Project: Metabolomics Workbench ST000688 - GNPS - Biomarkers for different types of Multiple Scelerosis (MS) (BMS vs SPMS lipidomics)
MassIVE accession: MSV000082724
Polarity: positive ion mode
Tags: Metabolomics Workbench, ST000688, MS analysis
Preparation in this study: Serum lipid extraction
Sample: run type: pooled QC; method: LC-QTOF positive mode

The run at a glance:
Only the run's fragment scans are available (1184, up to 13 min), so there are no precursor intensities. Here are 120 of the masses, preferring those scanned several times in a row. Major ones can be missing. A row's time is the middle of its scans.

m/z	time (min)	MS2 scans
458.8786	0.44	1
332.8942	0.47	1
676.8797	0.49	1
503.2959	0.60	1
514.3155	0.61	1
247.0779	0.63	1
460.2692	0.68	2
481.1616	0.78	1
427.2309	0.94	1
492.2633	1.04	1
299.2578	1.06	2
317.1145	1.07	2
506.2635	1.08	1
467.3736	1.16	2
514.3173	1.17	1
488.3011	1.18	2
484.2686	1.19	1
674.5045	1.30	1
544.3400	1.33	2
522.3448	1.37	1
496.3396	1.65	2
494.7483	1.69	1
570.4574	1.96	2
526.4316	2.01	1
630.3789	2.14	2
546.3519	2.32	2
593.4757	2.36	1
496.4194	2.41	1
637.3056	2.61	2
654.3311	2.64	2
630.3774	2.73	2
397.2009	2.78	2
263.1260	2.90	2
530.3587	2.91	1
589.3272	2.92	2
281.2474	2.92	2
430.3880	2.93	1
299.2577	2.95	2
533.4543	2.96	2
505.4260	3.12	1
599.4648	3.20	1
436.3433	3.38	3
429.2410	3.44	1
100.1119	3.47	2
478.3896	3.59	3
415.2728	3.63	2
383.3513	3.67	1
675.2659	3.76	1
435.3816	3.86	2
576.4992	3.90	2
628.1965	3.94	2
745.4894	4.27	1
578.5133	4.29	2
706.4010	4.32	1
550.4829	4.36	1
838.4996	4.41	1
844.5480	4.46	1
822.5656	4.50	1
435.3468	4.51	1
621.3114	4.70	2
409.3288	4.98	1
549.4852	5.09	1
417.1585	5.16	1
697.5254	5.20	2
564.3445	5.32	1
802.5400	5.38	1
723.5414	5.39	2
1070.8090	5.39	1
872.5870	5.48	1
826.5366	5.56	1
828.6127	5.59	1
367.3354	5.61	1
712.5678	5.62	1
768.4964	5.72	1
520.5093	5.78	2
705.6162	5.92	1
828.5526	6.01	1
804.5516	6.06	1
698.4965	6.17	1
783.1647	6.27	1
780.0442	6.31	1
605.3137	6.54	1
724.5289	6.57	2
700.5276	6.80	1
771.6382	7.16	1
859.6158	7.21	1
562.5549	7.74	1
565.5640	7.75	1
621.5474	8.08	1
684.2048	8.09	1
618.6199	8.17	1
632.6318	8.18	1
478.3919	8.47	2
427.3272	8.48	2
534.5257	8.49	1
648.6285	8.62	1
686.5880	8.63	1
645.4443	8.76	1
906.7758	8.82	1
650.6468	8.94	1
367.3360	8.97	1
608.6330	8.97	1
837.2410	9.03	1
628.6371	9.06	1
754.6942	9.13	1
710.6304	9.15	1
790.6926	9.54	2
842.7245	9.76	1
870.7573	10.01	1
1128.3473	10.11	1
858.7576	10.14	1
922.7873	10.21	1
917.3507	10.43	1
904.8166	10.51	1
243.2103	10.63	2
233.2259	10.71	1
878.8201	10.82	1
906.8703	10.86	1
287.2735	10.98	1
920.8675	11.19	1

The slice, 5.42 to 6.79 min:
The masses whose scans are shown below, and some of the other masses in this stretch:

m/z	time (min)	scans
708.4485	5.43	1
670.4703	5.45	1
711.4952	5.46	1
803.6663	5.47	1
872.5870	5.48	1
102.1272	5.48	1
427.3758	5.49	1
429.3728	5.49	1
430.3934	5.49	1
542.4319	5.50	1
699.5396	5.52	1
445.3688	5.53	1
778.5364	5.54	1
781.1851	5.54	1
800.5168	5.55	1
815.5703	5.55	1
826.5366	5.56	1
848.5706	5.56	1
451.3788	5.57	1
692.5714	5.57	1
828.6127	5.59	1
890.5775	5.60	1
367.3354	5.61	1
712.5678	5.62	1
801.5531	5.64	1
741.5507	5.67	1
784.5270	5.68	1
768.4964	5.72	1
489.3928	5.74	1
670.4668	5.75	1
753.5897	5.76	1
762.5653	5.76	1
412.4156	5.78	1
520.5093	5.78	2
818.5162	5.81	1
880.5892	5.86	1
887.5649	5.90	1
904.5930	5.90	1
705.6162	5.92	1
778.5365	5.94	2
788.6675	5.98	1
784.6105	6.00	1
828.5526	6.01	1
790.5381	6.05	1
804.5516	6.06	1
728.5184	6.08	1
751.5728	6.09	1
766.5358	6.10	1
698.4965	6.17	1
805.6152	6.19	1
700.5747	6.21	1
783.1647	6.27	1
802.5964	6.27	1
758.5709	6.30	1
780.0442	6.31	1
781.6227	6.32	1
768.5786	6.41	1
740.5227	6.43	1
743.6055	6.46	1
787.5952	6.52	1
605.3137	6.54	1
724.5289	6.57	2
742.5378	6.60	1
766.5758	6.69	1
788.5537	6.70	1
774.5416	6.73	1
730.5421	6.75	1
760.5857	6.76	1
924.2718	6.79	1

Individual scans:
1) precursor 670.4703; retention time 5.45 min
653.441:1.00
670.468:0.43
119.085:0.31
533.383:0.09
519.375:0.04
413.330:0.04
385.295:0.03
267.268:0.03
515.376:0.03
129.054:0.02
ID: C40H64NO7+; most likely C40H60O7 as [M+NH4]+. No structure assigned. Confidence 0.79.
Peak assignments:
  119.085 = C9H11+
  533.383 = C32H53O6+
  653.441 = C40H61O7+ (NH3 lost)
  670.468 = C40H64NO7+ precursor

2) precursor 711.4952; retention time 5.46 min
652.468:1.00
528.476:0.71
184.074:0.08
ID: Tentative composition C42H67N2O7+. Another ion of the same compound would help confirm this. Confidence 0.84.
Peak assignments:
  528.476 = C35H62NO2+

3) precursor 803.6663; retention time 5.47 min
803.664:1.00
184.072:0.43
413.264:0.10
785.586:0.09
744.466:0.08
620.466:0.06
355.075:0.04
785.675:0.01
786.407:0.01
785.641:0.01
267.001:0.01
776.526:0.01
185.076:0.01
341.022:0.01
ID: C45H92N2O7P+; most likely C45H91N2O7P as [M+H]+. No structure assigned. Confidence 0.76.
Peak assignments:
  184.072 = C5H15NO4P+
  620.466 = C33H67NO7P+
  803.664 = C45H92N2O7P+ precursor

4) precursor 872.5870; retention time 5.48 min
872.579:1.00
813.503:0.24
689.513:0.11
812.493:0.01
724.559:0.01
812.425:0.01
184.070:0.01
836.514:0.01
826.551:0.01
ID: Likely the lipid PC 40:6;O (C48H84NO9P, [M+Na]+). Confidence 0.83.
Peak assignments:
  813.503 = C45H75NaO9P+ (C3H9N lost)
  872.579 = C48H84NNaO9P+ precursor

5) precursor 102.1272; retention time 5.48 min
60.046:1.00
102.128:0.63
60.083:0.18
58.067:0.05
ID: Tentative composition C6H16N+. Much of the strong signal is not assigned to this ion.

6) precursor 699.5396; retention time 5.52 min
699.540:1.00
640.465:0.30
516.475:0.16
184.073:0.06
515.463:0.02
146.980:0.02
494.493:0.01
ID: C37H77N2NaO6P+; most likely C37H77N2O6P as [M+Na]+. No structure assigned. Confidence 0.95.
Peak assignments:
  640.465 = C34H68NNaO6P+ (C3H9N lost)
  699.540 = C37H77N2NaO6P+ precursor

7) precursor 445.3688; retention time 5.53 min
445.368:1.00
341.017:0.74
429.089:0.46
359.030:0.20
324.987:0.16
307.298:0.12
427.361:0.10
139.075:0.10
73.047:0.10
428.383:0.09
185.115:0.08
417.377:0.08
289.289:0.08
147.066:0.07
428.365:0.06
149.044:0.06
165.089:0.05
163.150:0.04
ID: Likely siloxane background ion. Confidence 0.95.

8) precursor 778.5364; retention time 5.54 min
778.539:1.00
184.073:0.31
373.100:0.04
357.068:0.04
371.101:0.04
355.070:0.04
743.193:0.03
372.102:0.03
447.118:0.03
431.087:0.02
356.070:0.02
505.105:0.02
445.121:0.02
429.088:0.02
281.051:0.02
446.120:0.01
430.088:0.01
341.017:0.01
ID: Level 3: PC 36:6 | C44H76NO8P | [M+H]+.
Peak assignments:
  184.073 = C5H15NO4P+
  355.070 = C19H16O5P+
  371.101 = C20H20O5P+
  778.539 = C44H77NO8P+ precursor

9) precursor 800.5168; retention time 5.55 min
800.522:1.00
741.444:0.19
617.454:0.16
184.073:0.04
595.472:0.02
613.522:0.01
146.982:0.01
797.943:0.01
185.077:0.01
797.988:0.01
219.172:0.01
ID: Appears at about the same time as scan 8, and together they fit one molecule, C44H76NO8P, as [M+H]+ there and [M+Na]+ here. Tentatively the lipid PC 36:6 (C44H76NO8P, [M+Na]+). Confidence 0.60.
Peak assignments:
  146.982 = C2H5NaO4P+
  741.444 = C41H67NaO8P+ (C3H9N lost)
  800.522 = C44H76NNaO8P+ precursor

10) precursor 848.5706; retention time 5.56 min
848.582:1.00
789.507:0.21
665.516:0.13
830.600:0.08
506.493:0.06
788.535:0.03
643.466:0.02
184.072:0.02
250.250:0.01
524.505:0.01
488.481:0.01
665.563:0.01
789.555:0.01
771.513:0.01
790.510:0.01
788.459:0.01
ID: Likely the lipid PC 38:4;O (C46H84NO9P, [M+Na]+). Confidence 0.86.
Peak assignments:
  250.250 = C15H33NNa+
  524.505 = C33H66NO3+
  789.507 = C43H75NaO9P+ (C3H9N lost)
  848.582 = C46H84NNaO9P+ precursor

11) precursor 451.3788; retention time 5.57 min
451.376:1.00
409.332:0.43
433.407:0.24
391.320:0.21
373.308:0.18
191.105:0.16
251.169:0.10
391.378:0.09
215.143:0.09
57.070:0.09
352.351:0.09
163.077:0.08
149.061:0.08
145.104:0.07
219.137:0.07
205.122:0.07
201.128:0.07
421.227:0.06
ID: Tentative composition C28H51O4+. Confidence 0.54.
Peak assignments:
  57.070 = C4H9+
  191.105 = C12H15O2+
  201.128 = C14H17O+
  205.122 = C13H17O2+
  215.143 = C15H19O+
  219.137 = C14H19O2+
  373.308 = C25H41O2+
  391.320 = C25H43O3+ (C3H8O lost)
  409.332 = C25H45O4+ (C3H6 lost)
  451.376 = C28H51O4+ precursor

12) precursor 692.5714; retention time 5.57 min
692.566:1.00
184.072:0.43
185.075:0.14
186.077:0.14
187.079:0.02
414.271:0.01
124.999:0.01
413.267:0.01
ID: Tentatively the lipid SM 32:1;O2 (C37H75N2O6P, [M+NH4]+). Another ion of the same compound would help confirm this. Confidence 0.63.

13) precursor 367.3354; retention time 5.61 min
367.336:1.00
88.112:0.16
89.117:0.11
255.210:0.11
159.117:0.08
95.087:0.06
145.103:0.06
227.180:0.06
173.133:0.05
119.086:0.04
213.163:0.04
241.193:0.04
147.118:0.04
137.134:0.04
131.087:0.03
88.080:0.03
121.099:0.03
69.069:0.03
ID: Composition C27H43+; not identified further.

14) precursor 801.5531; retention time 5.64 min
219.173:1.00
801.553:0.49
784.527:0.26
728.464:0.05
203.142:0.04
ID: [M+NH4]+ of C48H69N3O6; best candidate, uncertain: Irganox 3114, CC(C)(C)c1cc(Cn2c(=O)n(Cc3cc(C(C)(C)C)c(O)c(C(C)(C)C)c3)c(=O)n(Cc3cc(C(C)(C)C)c(O)c(C(C)(C)C)c3)c2=O)cc(C(C)(C)C)c1O. Confidence 0.66. Class: Benzene and substituted derivatives.
Candidates for C48H69N3O6 [M+NH4]+, with the chance of each:
  Irganox 3114, CC(C)(C)c1cc(Cn2c(=O)n(Cc3cc(C(C)(C)C)c(O)c(C(C)(C)C)c3)c(=O)n(Cc3cc(C(C)(C)C)c(O)c(C(C)(C)C)c3)c2=O)cc(C(C)(C)C)c1O, p=66%
  other, p=34%
Peak assignments:
  203.142 = C14H19O+
  219.173 = C15H23O+
  728.464 = C44H62N3O6+ (C4H11N lost)
  784.527 = C48H70N3O6+ (NH3 lost)
  801.553 = C48H73N4O6+ precursor

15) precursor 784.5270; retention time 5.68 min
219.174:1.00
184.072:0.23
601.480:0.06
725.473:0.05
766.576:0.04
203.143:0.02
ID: Elutes with scan 14, and the two masses fit one molecule, C48H69N3O6, as [M+NH4]+ there and [M+H]+ here. The ion is then C48H70N3O6+.
Peak assignments:
  219.174 = C15H23O+
  725.473 = C47H65O6+ (CH5N3 lost)

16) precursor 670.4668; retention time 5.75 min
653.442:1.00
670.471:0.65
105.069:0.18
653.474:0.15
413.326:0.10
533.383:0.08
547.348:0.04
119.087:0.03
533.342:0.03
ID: [M+NH4]+ of C40H60O7; a weak lead is CCCCCCCCCCCCCCCCCC(=O)OCC(O)C1OC(c2ccc(C)cc2)OC2COC(c3ccc(C)cc3)OC21 or something close to it. A better scan would help confirm this. Confidence 0.54.
Peak assignments:
  105.069 = C8H9+
  413.326 = C24H45O5+
  533.383 = C32H53O6+
  653.442 = C40H61O7+ (NH3 lost)
  670.471 = C40H64NO7+ precursor

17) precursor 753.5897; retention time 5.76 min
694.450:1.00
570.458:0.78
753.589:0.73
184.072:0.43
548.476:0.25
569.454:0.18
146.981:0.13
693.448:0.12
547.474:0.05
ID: Tentative composition C43H82N2O6P+.

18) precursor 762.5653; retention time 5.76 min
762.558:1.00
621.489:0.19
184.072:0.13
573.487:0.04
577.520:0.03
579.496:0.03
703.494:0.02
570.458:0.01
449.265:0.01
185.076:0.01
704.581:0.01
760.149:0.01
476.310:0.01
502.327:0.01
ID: Tentative composition C41H81NO9P+. Confidence 0.65.
Peak assignments:
  184.072 = C5H15NO4P+
  579.496 = C36H67O5+
  703.494 = C38H72O9P+ (C3H9N lost)
  762.558 = C41H81NO9P+ precursor

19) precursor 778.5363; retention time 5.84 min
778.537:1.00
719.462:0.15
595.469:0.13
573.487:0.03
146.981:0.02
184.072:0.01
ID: Tentative composition C42H78NNaO8P+. Confidence 0.51. Class: Glycerophospholipids.
Peak assignments:
  146.981 = C2H5NaO4P+
  719.462 = C39H69NaO8P+ (C3H9N lost)
  778.537 = C42H78NNaO8P+ precursor

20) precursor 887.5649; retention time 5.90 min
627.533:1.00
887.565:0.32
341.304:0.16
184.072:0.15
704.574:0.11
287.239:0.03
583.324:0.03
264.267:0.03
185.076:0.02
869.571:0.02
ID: Tentatively the lipid PI 38:4 (C47H83O13P, [M+H]+). Confidence 0.59.
Peak assignments:
  341.304 = C21H41O3+
  627.533 = C41H71O4+
  887.565 = C47H84O13P+ precursor

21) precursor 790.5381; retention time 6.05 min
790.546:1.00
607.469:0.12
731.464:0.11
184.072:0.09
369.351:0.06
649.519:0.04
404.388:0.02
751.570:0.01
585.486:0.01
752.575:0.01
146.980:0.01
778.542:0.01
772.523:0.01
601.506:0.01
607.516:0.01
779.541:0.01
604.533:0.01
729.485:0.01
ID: Losses from the precursor: C3H9N to 731.464, C2H8NO4P to 649.519. Formula: undetermined. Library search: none.

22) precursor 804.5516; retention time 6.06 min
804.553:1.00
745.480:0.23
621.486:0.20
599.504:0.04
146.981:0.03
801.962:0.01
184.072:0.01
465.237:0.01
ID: C44H80NNaO8P+; most likely C44H80NO8P as [M+Na]+. No structure assigned. Confidence 0.74. Class: Glycerophospholipids.
Peak assignments:
  146.981 = C2H5NaO4P+
  745.480 = C41H71NaO8P+ (C3H9N lost)
  804.553 = C44H80NNaO8P+ precursor

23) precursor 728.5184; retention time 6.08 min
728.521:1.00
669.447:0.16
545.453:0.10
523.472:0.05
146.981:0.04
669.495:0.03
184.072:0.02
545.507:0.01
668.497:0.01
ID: C38H76NNaO8P+; most likely C38H76NO8P as [M+Na]+. No structure assigned. Confidence 0.74. Class: Glycerophospholipids.
Peak assignments:
  146.981 = C2H5NaO4P+
  523.472 = C33H63O4+
  669.447 = C35H67NaO8P+ (C3H9N lost)
  728.521 = C38H76NNaO8P+ precursor

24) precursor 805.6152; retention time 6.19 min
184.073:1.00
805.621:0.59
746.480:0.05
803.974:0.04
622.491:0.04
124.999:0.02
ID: C47H86N2O6P+; most likely C47H85N2O6P as [M+H]+. No structure assigned. Confidence 0.89.
Peak assignments:
  184.073 = C5H15NO4P+
  622.491 = C37H69NO4P+
  805.621 = C47H86N2O6P+ precursor

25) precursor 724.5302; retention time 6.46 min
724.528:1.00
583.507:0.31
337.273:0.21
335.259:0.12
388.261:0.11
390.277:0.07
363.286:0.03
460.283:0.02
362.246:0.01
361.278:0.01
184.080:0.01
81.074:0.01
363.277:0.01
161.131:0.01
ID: Tentatively the lipid PE O-36:5 (C41H74NO7P, [M+H]+). Confidence 0.59.
Peak assignments:
  335.259 = C21H35O3+
  337.273 = C21H37O3+
  363.286 = C23H39O3+
  460.283 = C23H43NO6P+
  583.507 = C39H67O3+
  724.528 = C41H75NO7P+ precursor

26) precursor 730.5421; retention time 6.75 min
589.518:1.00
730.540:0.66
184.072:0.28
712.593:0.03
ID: Tentative composition C40H77NO8P+. Confidence 0.87. Class: Glycerophospholipids.
Peak assignments:
  184.072 = C5H15NO4P+
  589.518 = C38H69O4+
  730.540 = C40H77NO8P+ precursor

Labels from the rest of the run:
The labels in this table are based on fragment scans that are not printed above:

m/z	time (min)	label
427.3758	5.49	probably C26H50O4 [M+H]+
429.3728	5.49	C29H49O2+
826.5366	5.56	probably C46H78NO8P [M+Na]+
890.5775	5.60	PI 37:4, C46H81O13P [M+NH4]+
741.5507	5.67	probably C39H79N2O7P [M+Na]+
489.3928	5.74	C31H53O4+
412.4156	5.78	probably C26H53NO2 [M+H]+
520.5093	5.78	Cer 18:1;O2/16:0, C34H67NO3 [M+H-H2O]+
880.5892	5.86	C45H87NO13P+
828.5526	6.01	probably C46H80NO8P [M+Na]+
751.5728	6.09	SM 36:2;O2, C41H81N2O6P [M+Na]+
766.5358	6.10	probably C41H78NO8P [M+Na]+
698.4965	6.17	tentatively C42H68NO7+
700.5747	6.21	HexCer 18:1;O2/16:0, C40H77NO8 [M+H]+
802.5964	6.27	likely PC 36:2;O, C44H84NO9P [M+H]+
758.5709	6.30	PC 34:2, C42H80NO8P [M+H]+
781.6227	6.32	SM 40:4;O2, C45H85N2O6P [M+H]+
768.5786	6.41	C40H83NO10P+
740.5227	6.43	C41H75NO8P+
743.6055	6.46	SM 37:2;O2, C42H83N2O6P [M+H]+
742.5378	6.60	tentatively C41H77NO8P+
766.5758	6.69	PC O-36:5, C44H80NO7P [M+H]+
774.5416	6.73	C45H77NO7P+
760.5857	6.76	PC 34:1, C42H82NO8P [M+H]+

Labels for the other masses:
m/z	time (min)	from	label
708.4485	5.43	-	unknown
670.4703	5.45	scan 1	probably C40H60O7 [M+NH4]+
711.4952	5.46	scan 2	tentatively C42H67N2O7+
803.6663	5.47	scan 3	probably C45H91N2O7P [M+H]+
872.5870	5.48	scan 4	likely PC 40:6;O, C48H84NO9P [M+Na]+
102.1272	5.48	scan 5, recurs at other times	tentatively C6H16N+ (the spectrum may be mixed) (perhaps background, or a peak's tail)
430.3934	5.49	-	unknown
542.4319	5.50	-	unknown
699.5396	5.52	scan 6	probably C37H77N2O6P [M+Na]+
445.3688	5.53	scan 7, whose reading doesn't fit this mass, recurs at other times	unknown (perhaps background, or a peak's tail)
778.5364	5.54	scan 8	PC 36:6, C44H76NO8P [M+H]+
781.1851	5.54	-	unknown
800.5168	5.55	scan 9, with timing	probably [M+Na]+ of the molecule that gives 778.5364 (PC 36:6)
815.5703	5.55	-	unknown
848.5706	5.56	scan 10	likely PC 38:4;O, C46H84NO9P [M+Na]+
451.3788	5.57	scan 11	tentatively C28H51O4+
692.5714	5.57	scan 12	tentatively SM 32:1;O2, C37H75N2O6P [M+NH4]+
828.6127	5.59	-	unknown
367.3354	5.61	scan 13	probably C27H43+
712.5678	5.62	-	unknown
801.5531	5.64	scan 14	tentatively Irganox 3114, C48H69N3O6 [M+NH4]+, usually a lab contaminant
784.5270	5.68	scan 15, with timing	probably [M+H]+ of the molecule that gives 801.5531 (tentatively Irganox 3114), usually a lab contaminant
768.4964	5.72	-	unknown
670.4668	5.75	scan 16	tentatively CCCCCCCCCCCCCCCCCC(=O)OCC(O)C1OC(c2ccc(C)cc2)OC2COC(c3ccc(C)cc3)OC21 or an isomer, C40H60O7 [M+NH4]+, usually a lab contaminant
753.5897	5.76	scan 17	tentatively C43H82N2O6P+
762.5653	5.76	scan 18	tentatively C41H81NO9P+
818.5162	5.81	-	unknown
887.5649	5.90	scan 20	tentatively PI 38:4, C47H83O13P [M+H]+
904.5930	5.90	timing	probably [M+NH4]+ of the molecule that gives 887.5649 (tentatively PI 38:4)
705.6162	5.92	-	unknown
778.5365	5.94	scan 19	tentatively C42H78NNaO8P+
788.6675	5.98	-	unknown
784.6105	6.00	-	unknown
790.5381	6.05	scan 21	unknown
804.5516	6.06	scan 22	probably C44H80NO8P [M+Na]+
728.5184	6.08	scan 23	probably C38H76NO8P [M+Na]+
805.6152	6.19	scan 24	probably C47H85N2O6P [M+H]+
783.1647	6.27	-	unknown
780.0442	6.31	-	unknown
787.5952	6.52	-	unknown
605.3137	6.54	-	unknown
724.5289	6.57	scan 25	tentatively PE O-36:5, C41H74NO7P [M+H]+
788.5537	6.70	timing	probably [M+Na]+ of the molecule that gives 766.5758 (PC O-36:5)
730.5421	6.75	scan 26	tentatively C40H77NO8P+
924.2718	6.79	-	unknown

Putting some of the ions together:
- At 5.54 min, 2 masses probably come from one molecule, PC 36:6 (C44H76NO8P): 778.5364 [M+H]+ and 800.5168 [M+Na]+.
- At 5.64 min, 2 masses probably come from one molecule, tentatively Irganox 3114 (C48H69N3O6), usually a lab contaminant: 801.5531 [M+NH4]+ and 784.5270 [M+H]+.
- At 5.90 min, 2 masses probably come from one molecule, tentatively PI 38:4 (C47H83O13P): 887.5649 [M+H]+ and 904.5930 [M+NH4]+.
- At 6.69 min, 2 masses probably come from one molecule, PC O-36:5 (C44H80NO7P): 766.5758 [M+H]+ and 788.5537 [M+Na]+.